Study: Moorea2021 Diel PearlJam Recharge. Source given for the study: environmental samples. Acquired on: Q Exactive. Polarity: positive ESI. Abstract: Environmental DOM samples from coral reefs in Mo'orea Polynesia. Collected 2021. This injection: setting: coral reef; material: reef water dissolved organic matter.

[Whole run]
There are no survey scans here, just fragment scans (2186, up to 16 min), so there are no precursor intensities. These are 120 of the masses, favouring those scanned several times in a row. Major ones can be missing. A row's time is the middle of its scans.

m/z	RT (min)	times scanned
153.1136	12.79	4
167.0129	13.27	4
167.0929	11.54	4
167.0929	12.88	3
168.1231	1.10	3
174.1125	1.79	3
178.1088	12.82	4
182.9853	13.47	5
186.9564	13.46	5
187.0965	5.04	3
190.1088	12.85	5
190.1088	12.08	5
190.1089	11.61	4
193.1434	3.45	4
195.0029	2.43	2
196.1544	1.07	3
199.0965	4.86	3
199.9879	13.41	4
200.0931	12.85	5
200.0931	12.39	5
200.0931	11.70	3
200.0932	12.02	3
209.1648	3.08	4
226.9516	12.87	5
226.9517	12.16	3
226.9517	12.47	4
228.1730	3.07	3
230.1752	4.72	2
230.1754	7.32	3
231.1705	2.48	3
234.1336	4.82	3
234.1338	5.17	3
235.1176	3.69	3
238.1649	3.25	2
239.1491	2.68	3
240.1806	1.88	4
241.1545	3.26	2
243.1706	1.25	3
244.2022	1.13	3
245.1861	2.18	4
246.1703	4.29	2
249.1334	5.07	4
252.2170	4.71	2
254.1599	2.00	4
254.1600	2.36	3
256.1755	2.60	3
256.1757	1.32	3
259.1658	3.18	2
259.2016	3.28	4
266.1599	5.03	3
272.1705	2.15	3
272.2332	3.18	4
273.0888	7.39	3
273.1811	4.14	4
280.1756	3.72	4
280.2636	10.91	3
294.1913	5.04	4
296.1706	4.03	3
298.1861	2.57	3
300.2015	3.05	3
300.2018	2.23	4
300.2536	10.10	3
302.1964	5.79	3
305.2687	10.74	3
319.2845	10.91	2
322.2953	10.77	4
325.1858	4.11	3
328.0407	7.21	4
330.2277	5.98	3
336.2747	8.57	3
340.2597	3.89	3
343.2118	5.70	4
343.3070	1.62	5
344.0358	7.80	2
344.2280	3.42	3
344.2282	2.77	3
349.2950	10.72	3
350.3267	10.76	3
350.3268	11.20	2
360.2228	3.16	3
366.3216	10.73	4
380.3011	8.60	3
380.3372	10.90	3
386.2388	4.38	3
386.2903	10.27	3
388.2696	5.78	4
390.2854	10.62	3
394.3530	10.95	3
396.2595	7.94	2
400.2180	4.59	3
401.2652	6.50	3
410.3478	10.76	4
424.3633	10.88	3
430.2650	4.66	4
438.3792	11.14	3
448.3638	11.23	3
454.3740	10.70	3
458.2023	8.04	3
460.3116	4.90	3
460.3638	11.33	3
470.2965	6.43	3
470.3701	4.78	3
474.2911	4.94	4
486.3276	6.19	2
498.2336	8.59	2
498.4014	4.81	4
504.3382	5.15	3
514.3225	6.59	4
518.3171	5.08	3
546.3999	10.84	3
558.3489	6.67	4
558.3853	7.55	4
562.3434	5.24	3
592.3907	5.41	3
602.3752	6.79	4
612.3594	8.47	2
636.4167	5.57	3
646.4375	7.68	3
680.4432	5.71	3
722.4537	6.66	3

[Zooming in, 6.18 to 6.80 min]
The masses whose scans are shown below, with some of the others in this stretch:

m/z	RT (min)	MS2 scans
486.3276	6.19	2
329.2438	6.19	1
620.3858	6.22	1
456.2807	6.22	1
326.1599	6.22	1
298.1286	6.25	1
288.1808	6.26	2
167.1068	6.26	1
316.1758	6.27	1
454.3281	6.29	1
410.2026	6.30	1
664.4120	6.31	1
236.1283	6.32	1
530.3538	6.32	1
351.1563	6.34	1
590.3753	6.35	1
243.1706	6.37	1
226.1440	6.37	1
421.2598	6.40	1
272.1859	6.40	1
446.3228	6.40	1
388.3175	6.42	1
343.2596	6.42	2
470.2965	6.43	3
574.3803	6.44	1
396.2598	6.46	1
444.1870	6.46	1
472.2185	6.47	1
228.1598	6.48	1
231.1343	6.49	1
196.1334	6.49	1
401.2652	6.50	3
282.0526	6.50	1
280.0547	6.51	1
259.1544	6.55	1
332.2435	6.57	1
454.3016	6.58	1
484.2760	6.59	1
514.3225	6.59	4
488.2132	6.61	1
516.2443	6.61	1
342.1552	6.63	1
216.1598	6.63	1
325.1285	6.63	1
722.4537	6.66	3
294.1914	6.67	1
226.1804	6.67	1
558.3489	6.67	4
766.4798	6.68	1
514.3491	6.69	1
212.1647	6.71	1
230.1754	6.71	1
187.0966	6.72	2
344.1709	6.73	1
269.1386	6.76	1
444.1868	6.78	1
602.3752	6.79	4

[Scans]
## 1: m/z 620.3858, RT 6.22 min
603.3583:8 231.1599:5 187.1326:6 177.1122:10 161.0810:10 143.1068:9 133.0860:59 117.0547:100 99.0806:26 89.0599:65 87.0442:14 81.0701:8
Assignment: C27H58NO14+; most likely C27H54O14 as [M+NH4]+. No structure assigned. Confidence 0.99.
Peak assignments: 603.3583 C27H55O14+ | 231.1599 C12H23O4+ | 187.1326 C10H19O3+ | 177.1122 C8H17O4+ | 161.0810 C7H13O4+ | 143.1068 C8H15O2+ | 133.0860 C6H13O3+ | 117.0547 C5H9O3+ | 99.0806 C6H11O+ | 89.0599 C4H9O2+ | 87.0442 C4H7O2+ | 81.0701 C6H9+

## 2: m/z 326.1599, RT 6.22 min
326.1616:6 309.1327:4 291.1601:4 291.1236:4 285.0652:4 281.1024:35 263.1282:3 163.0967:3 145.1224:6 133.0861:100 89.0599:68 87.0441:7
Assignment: Ion formula C16H24NO6+; adduct and structure open. Confidence 0.99.
Peak assignments: 326.1616 C16H24NO6+ precursor | 309.1327 C16H21O6+ | 281.1024 C14H17O6+ | 145.1224 C8H17O2+ | 133.0861 C6H13O3+ | 89.0599 C4H9O2+ | 87.0441 C4H7O2+

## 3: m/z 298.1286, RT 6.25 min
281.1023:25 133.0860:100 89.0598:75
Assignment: C14H20NO6+; most likely C14H16O6 as [M+NH4]+. No structure assigned. Confidence 0.74.
Peak assignments: 281.1023 C14H17O6+ | 133.0860 C6H13O3+ | 89.0598 C4H9O2+
Possible structures for C14H16O6 [M+NH4]+ (probability): 13% O=C1OCCOCCOCCOC(=O)c2ccccc21 (in silico) | 8% O=C1OCCOCCOCCOC(=O)c2cccc1c2 | 4% O=C1OCCOCCOCCOC(=O)c2ccc1cc2 | 75% something else

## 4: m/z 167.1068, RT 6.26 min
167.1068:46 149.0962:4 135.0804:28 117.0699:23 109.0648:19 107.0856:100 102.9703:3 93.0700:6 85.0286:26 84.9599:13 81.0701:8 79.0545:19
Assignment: Ion formula C10H15O2+; adduct and structure open. Confidence 1.00.
Peak assignments: 167.1068 C10H15O2+ precursor | 135.0804 C9H11O+ | 117.0699 C9H9+ | 109.0648 C7H9O+ | 107.0856 C8H11+ | 93.0700 C7H9+ | 85.0286 C4H5O2+ | 81.0701 C6H9+ | 79.0545 C6H7+

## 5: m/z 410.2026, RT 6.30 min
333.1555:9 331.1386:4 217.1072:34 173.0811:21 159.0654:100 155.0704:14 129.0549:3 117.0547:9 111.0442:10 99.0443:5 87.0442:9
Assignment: C17H32NO10+; most likely C17H28O10 as [M+NH4]+. No structure assigned. Confidence 0.98.
Peak assignments: 333.1555 C15H25O8+ | 331.1386 C15H23O8+ | 217.1072 C10H17O5+ | 173.0811 C8H13O4+ | 159.0654 C7H11O4+ | 155.0704 C8H11O3+ | 117.0547 C5H9O3+ | 111.0442 C6H7O2+ | 99.0443 C5H7O2+ | 87.0442 C4H7O2+

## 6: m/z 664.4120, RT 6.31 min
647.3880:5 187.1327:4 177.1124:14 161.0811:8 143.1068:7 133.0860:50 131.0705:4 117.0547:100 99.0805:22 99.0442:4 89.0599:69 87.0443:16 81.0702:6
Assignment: C29H62NO15+; most likely C29H58O15 as [M+NH4]+. No structure assigned. Confidence 0.91.
Peak assignments: 647.3880 C29H59O15+ | 187.1327 C10H19O3+ | 177.1124 C8H17O4+ | 161.0811 C7H13O4+ | 143.1068 C8H15O2+ | 133.0860 C6H13O3+ | 131.0705 C6H11O3+ | 117.0547 C5H9O3+ | 99.0805 C6H11O+ | 89.0599 C4H9O2+ | 87.0443 C4H7O2+ | 81.0702 C6H9+

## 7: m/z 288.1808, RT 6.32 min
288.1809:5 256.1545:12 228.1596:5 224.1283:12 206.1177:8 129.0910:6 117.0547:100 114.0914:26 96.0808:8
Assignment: Ion formula C14H26NO5+; adduct and structure open. Confidence 0.98.
Peak assignments: 288.1809 C14H26NO5+ precursor | 256.1545 C13H22NO4+ | 228.1596 C12H22NO3+ | 224.1283 C12H18NO3+ | 206.1177 C12H16NO2+ | 129.0910 C7H13O2+ | 117.0547 C5H9O3+ | 114.0914 C6H12NO+ | 96.0808 C6H10N+

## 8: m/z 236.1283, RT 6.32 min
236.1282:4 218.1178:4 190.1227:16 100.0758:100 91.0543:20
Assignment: C13H18NO3+; most likely C13H17NO3 as [M+H]+. No structure assigned. Confidence 0.98.
Peak assignments: 236.1282 C13H18NO3+ precursor | 190.1227 C12H16NO+ | 100.0758 C5H10NO+ | 91.0543 C7H7+

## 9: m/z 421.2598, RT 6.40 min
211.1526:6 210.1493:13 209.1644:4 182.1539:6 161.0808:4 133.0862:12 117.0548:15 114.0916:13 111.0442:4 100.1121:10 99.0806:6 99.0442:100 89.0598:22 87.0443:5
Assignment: Fragments with one fitting formula: 133.0862 C6H13O3+, 117.0548 C5H9O3+, 114.0916 C6H12NO+, 100.1121 C6H14N+, 99.0806 C6H11O+, 99.0442 C5H7O2+, 89.0598 C4H9O2+. No formula scored well. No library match.

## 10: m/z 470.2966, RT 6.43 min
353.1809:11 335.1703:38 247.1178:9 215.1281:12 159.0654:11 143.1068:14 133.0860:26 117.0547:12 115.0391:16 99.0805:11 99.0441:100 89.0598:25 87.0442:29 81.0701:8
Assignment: C21H44NO10+; most likely C21H40O10 as [M+NH4]+. No structure assigned. Confidence 0.92.
Peak assignments: 353.1809 C15H29O9+ | 247.1178 C11H19O6+ | 215.1281 C11H19O4+ | 159.0654 C7H11O4+ | 143.1068 C8H15O2+ | 133.0860 C6H13O3+ | 117.0547 C5H9O3+ | 115.0391 C5H7O3+ | 99.0805 C6H11O+ | 99.0441 C5H7O2+ | 89.0598 C4H9O2+ | 87.0442 C4H7O2+ | 81.0701 C6H9+

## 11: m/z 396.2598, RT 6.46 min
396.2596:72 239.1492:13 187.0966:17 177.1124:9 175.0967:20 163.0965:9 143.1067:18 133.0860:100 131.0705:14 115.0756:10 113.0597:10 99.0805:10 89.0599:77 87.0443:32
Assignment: C18H38NO8+; most likely C18H34O8 as [M+NH4]+. No structure assigned. Confidence 0.92.
Peak assignments: 396.2596 C18H38NO8+ precursor | 239.1492 C10H23O6+ | 187.0966 C9H15O4+ | 177.1124 C8H17O4+ | 175.0967 C8H15O4+ | 163.0965 C7H15O4+ | 143.1067 C8H15O2+ | 133.0860 C6H13O3+ | 131.0705 C6H11O3+ | 115.0756 C6H11O2+ | 113.0597 C6H9O2+ | 99.0805 C6H11O+ | 89.0599 C4H9O2+ | 87.0443 C4H7O2+
Possible structures for C18H34O8 [M+NH4]+ (probability): 8% C=CCOCC1COCCOCCOCCOCCOCCOCCO1 | 6% 2,5,8,11,14,17,20,23-octaoxabicyclo[22.2.0]hexacosane, C1COCCOCCOCCOC2CCC2OCCOCCOCCO1 | 5% 1,4,7,10,13,16,19,22-octaoxacyclohexacos-24-ene, C1=CCOCCOCCOCCOCCOCCOCCOCCOC1 | 81% something else

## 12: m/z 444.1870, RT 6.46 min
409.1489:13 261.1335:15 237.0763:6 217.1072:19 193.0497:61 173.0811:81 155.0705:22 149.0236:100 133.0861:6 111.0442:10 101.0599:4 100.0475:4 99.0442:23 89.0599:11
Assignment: C20H30NO10+; most likely C20H26O10 as [M+NH4]+. No structure assigned. Confidence 0.99. Class: Carboxylic acids and derivatives.
Peak assignments: 409.1489 C20H25O9+ | 261.1335 C12H21O6+ | 237.0763 C12H13O5+ | 217.1072 C10H17O5+ | 193.0497 C10H9O4+ | 173.0811 C8H13O4+ | 155.0705 C8H11O3+ | 149.0236 C8H5O3+ | 133.0861 C6H13O3+ | 111.0442 C6H7O2+ | 101.0599 C5H9O2+ | 99.0442 C5H7O2+ | 89.0599 C4H9O2+
Possible structures for C20H26O10 [M+NH4]+ (probability): 14% O=C(O)CCCCC(=O)OCCOCCOCCOC(=O)c1ccccc1C(=O)O (in silico) | 86% something else

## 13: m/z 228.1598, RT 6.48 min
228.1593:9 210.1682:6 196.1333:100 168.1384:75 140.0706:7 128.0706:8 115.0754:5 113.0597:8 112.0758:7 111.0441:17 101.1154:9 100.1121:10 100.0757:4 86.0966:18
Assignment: Ion formula C12H22NO3+; adduct and structure open. Confidence 1.00. Class: Fatty Acyls.
Peak assignments: 228.1593 C12H22NO3+ precursor | 196.1333 C11H18NO2+ | 168.1384 C10H18NO+ | 140.0706 C7H10NO2+ | 128.0706 C6H10NO2+ | 115.0754 C6H11O2+ | 113.0597 C6H9O2+ | 112.0758 C6H10NO+ | 111.0441 C6H7O2+ | 100.1121 C6H14N+ | 100.0757 C5H10NO+ | 86.0966 C5H12N+

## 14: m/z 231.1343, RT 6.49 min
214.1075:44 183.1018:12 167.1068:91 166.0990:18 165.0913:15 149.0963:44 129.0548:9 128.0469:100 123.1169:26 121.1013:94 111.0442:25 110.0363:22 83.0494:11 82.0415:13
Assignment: C10H19N2O4+; most likely C10H15NO4 as [M+NH4]+. No structure assigned. Confidence 0.95.
Peak assignments: 214.1075 C10H16NO4+ | 129.0548 C6H9O3+ | 123.1169 C9H15+ | 121.1013 C9H13+ | 111.0442 C6H7O2+ | 110.0363 C6H6O2+• | 83.0494 C5H7O+

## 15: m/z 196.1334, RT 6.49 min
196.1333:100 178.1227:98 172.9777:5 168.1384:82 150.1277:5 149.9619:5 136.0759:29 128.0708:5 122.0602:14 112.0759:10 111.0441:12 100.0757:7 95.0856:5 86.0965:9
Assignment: Ion formula C11H18NO2+; adduct and structure open. Confidence 0.99.
Peak assignments: 196.1333 C11H18NO2+ precursor | 178.1227 C11H16NO+ | 168.1384 C10H18NO+ | 150.1277 C10H16N+ | 136.0759 C8H10NO+ | 128.0708 C6H10NO2+ | 122.0602 C7H8NO+ | 112.0759 C6H10NO+ | 111.0441 C6H7O2+ | 100.0757 C5H10NO+ | 95.0856 C7H11+ | 86.0965 C5H12N+

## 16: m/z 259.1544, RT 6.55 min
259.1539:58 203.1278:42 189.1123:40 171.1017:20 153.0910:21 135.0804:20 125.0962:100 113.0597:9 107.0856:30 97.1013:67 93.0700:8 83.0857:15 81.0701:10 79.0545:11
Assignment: Ion formula C13H23O5+; adduct and structure open. Confidence 1.00.
Peak assignments: 259.1539 C13H23O5+ precursor | 203.1278 C10H19O4+ | 189.1123 C9H17O4+ | 171.1017 C9H15O3+ | 153.0910 C9H13O2+ | 135.0804 C9H11O+ | 125.0962 C8H13O+ | 113.0597 C6H9O2+ | 107.0856 C8H11+ | 97.1013 C7H13+ | 93.0700 C7H9+ | 83.0857 C6H11+ | 81.0701 C6H9+ | 79.0545 C6H7+

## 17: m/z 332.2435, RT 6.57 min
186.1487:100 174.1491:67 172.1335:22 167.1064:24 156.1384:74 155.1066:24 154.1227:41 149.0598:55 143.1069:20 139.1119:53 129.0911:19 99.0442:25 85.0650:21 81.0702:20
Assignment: Ion formula C17H34NO5+; adduct and structure open. Confidence 0.93.
Peak assignments: 186.1487 C10H20NO2+ | 174.1491 C9H20NO2+ | 172.1335 C9H18NO2+ | 167.1064 C10H15O2+ | 156.1384 C9H18NO+ | 155.1066 C9H15O2+ | 154.1227 C9H16NO+ | 149.0598 C9H9O2+ | 143.1069 C8H15O2+ | 139.1119 C9H15O+ | 129.0911 C7H13O2+ | 99.0442 C5H7O2+ | 85.0650 C5H9O+ | 81.0702 C6H9+

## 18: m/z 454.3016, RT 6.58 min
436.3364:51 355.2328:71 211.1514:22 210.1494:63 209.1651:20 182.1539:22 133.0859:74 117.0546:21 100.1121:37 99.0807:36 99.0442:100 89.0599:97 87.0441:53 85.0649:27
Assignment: Candidate ion formulas, none certain: C21H44NO9+, score 0.77. Under C21H44NO9+: assigned ions: 355.2328 C16H35O8+, 210.1494 C12H20NO2+, 182.1539 C11H20NO+, 133.0859 C6H13O3+, 117.0546 C5H9O3+, 99.0807 C6H11O+, 99.0442 C5H7O2+, 89.0599 C4H9O2+, 87.0441 C4H7O2+, 85.0649 C5H9O+. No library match.

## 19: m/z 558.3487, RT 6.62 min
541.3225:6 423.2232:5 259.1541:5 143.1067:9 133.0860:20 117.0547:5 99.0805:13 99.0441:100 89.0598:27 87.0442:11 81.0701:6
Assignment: C25H52NO12+; most likely C25H48O12 as [M+NH4]+. No structure assigned. Confidence 0.97.
Peak assignments: 541.3225 C25H49O12+ | 259.1541 C13H23O5+ | 143.1067 C8H15O2+ | 133.0860 C6H13O3+ | 117.0547 C5H9O3+ | 99.0805 C6H11O+ | 99.0441 C5H7O2+ | 89.0598 C4H9O2+ | 87.0442 C4H7O2+ | 81.0701 C6H9+

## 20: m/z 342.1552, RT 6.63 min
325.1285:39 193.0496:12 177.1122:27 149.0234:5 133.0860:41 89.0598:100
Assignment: C16H24NO7+; most likely C16H20O7 as [M+NH4]+. No structure assigned. Confidence 0.97. Class: Benzene and substituted derivatives.
Peak assignments: 325.1285 C16H21O7+ | 193.0496 C10H9O4+ | 177.1122 C8H17O4+ | 149.0234 C8H5O3+ | 133.0860 C6H13O3+ | 89.0598 C4H9O2+
Possible structures for C16H20O7 [M+NH4]+ (probability): 25% O=C1OCCOCCOCCOCCOC(=O)c2cccc1c2 | 24% O=C1OCCOCCOCCOCCOC(=O)c2ccccc21 | 51% something else

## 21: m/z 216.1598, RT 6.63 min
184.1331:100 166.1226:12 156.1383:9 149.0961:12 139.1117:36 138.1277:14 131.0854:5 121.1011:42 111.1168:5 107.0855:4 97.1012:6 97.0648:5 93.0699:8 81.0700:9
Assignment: C11H22NO3+; most likely C11H21NO3 as [M+H]+. No structure assigned. Confidence 1.00. Class: Fatty Acyls.
Peak assignments: 184.1331 C10H18NO2+ | 166.1226 C10H16NO+ | 156.1383 C9H18NO+ | 149.0961 C10H13O+ | 139.1117 C9H15O+ | 138.1277 C9H16N+ | 131.0854 C10H11+ | 121.1011 C9H13+ | 111.1168 C8H15+ | 107.0855 C8H11+ | 97.1012 C7H13+ | 97.0648 C6H9O+ | 93.0699 C7H9+ | 81.0700 C6H9+

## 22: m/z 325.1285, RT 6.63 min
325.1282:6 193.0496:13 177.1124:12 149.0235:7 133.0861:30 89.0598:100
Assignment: Elutes with scan 20, and together they fit one molecule, C16H20O7, as [M+NH4]+ there and [M+H]+ here. So this ion is probably C16H21O7+.
Peak assignments: 325.1282 C16H21O7+ precursor | 193.0496 C10H9O4+ | 177.1124 C8H17O4+ | 149.0235 C8H5O3+ | 133.0861 C6H13O3+ | 89.0598 C4H9O2+

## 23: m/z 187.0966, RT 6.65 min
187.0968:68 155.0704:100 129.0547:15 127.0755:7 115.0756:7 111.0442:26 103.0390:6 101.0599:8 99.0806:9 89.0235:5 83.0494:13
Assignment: C9H15O4+; most likely C9H14O4 as [M+H]+. No structure assigned. Confidence 0.75.
Peak assignments: 187.0968 C9H15O4+ precursor | 155.0704 C8H11O3+ | 129.0547 C6H9O3+ | 127.0755 C7H11O2+ | 115.0756 C6H11O2+ | 111.0442 C6H7O2+ | 103.0390 C4H7O3+ | 101.0599 C5H9O2+ | 99.0806 C6H11O+ | 89.0235 C3H5O3+ | 83.0494 C5H7O+

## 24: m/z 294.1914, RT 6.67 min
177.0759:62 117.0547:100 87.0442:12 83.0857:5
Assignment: C13H28NO6+; most likely C13H24O6 as [M+NH4]+. No structure assigned. Confidence 0.99.
Peak assignments: 177.0759 C7H13O5+ | 117.0547 C5H9O3+ | 87.0442 C4H7O2+ | 83.0857 C6H11+

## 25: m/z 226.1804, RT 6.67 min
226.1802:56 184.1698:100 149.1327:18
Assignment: Ion formula C13H24NO2+; adduct and structure open. Confidence 1.00.
Peak assignments: 226.1802 C13H24NO2+ precursor | 184.1698 C11H22NO+ | 149.1327 C11H17+

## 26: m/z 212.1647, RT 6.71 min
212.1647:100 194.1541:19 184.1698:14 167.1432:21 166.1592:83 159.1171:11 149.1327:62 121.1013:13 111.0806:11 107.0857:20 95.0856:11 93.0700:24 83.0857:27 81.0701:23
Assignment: Ion formula C12H22NO2+; adduct and structure open. Confidence 1.00.
Peak assignments: 212.1647 C12H22NO2+ precursor | 194.1541 C12H20NO+ | 184.1698 C11H22NO+ | 167.1432 C11H19O+ | 166.1592 C11H20N+ | 159.1171 C12H15+ | 149.1327 C11H17+ | 121.1013 C9H13+ | 111.0806 C7H11O+ | 107.0857 C8H11+ | 95.0856 C7H11+ | 93.0700 C7H9+ | 83.0857 C6H11+ | 81.0701 C6H9+

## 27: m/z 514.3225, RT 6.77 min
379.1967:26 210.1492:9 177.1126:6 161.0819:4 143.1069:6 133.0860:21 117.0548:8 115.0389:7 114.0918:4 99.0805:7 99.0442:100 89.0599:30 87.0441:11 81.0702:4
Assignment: C23H48NO11+; most likely C23H44O11 as [M+NH4]+. No structure assigned. Confidence 0.90.
Peak assignments: 210.1492 C12H20NO2+ | 177.1126 C8H17O4+ | 161.0819 C7H13O4+ | 143.1069 C8H15O2+ | 133.0860 C6H13O3+ | 117.0548 C5H9O3+ | 115.0389 C5H7O3+ | 99.0805 C6H11O+ | 99.0442 C5H7O2+ | 89.0599 C4H9O2+ | 87.0441 C4H7O2+

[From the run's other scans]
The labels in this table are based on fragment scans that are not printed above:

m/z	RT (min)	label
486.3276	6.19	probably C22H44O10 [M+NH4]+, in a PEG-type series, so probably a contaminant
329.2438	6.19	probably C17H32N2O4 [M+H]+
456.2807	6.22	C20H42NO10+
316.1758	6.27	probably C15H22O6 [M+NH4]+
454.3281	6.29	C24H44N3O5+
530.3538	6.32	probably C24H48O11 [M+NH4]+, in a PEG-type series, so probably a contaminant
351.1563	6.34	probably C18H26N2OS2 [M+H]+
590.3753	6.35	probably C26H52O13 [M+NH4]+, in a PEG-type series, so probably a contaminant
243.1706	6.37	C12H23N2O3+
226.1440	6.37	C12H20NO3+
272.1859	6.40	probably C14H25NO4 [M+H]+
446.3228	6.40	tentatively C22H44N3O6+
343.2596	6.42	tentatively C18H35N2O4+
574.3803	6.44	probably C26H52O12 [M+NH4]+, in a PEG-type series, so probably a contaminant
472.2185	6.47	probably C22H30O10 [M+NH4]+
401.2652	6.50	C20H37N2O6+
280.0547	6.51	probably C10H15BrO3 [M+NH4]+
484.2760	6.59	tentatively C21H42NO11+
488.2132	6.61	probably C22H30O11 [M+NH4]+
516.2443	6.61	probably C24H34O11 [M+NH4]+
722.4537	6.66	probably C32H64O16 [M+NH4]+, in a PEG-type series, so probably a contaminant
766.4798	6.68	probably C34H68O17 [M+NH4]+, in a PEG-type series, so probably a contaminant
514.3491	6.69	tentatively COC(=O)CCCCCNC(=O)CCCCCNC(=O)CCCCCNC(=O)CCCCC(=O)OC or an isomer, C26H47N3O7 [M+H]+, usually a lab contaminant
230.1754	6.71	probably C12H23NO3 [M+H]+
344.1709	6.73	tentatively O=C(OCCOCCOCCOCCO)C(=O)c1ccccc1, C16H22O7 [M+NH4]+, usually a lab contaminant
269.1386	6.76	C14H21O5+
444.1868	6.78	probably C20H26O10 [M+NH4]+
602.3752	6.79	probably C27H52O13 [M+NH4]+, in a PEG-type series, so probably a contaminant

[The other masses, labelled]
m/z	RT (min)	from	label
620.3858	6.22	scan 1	probably C27H54O14 [M+NH4]+, in a PEG-type series, so probably a contaminant
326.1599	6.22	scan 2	C16H24NO6+
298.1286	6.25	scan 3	probably C14H16O6 [M+NH4]+
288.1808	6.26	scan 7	C14H26NO5+
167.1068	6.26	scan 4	C10H15O2+
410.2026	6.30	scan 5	probably C17H28O10 [M+NH4]+
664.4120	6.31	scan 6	probably C29H58O15 [M+NH4]+, in a PEG-type series, so probably a contaminant
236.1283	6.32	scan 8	probably C13H17NO3 [M+H]+
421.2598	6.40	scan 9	unknown
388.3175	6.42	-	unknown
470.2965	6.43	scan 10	probably C21H40O10 [M+NH4]+, in a PEG-type series, so probably a contaminant
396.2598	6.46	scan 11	probably C18H34O8 [M+NH4]+
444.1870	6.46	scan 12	probably C20H26O10 [M+NH4]+
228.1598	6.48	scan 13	C12H22NO3+
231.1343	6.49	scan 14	probably C10H15NO4 [M+NH4]+
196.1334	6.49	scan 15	C11H18NO2+
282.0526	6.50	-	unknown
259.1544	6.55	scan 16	C13H23O5+
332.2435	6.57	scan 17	C17H34NO5+
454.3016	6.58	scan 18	unknown
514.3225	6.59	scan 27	probably C23H44O11 [M+NH4]+, in a PEG-type series, so probably a contaminant
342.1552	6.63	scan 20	probably C16H20O7 [M+NH4]+
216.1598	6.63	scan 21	probably C11H21NO3 [M+H]+
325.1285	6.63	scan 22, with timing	probably [M+H]+ of the molecule that gives 342.1552 (C16H20O7)
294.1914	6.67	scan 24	probably C13H24O6 [M+NH4]+, in a PEG-type series, so probably a contaminant
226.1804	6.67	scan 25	C13H24NO2+
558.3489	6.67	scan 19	probably C25H48O12 [M+NH4]+, in a PEG-type series, so probably a contaminant
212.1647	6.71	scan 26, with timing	probably [M+H-H2O]+ of the molecule that gives 230.1754 (C12H23NO3)
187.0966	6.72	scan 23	probably C9H14O4 [M+H]+

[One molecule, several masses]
- At 6.63 min, 2 masses probably come from one molecule, C16H20O7: 342.1552 [M+NH4]+ and 325.1285 [M+H]+.
- At 6.71 min, 2 masses probably come from one molecule, C12H23NO3: 230.1754 [M+H]+ and 212.1647 [M+H-H2O]+.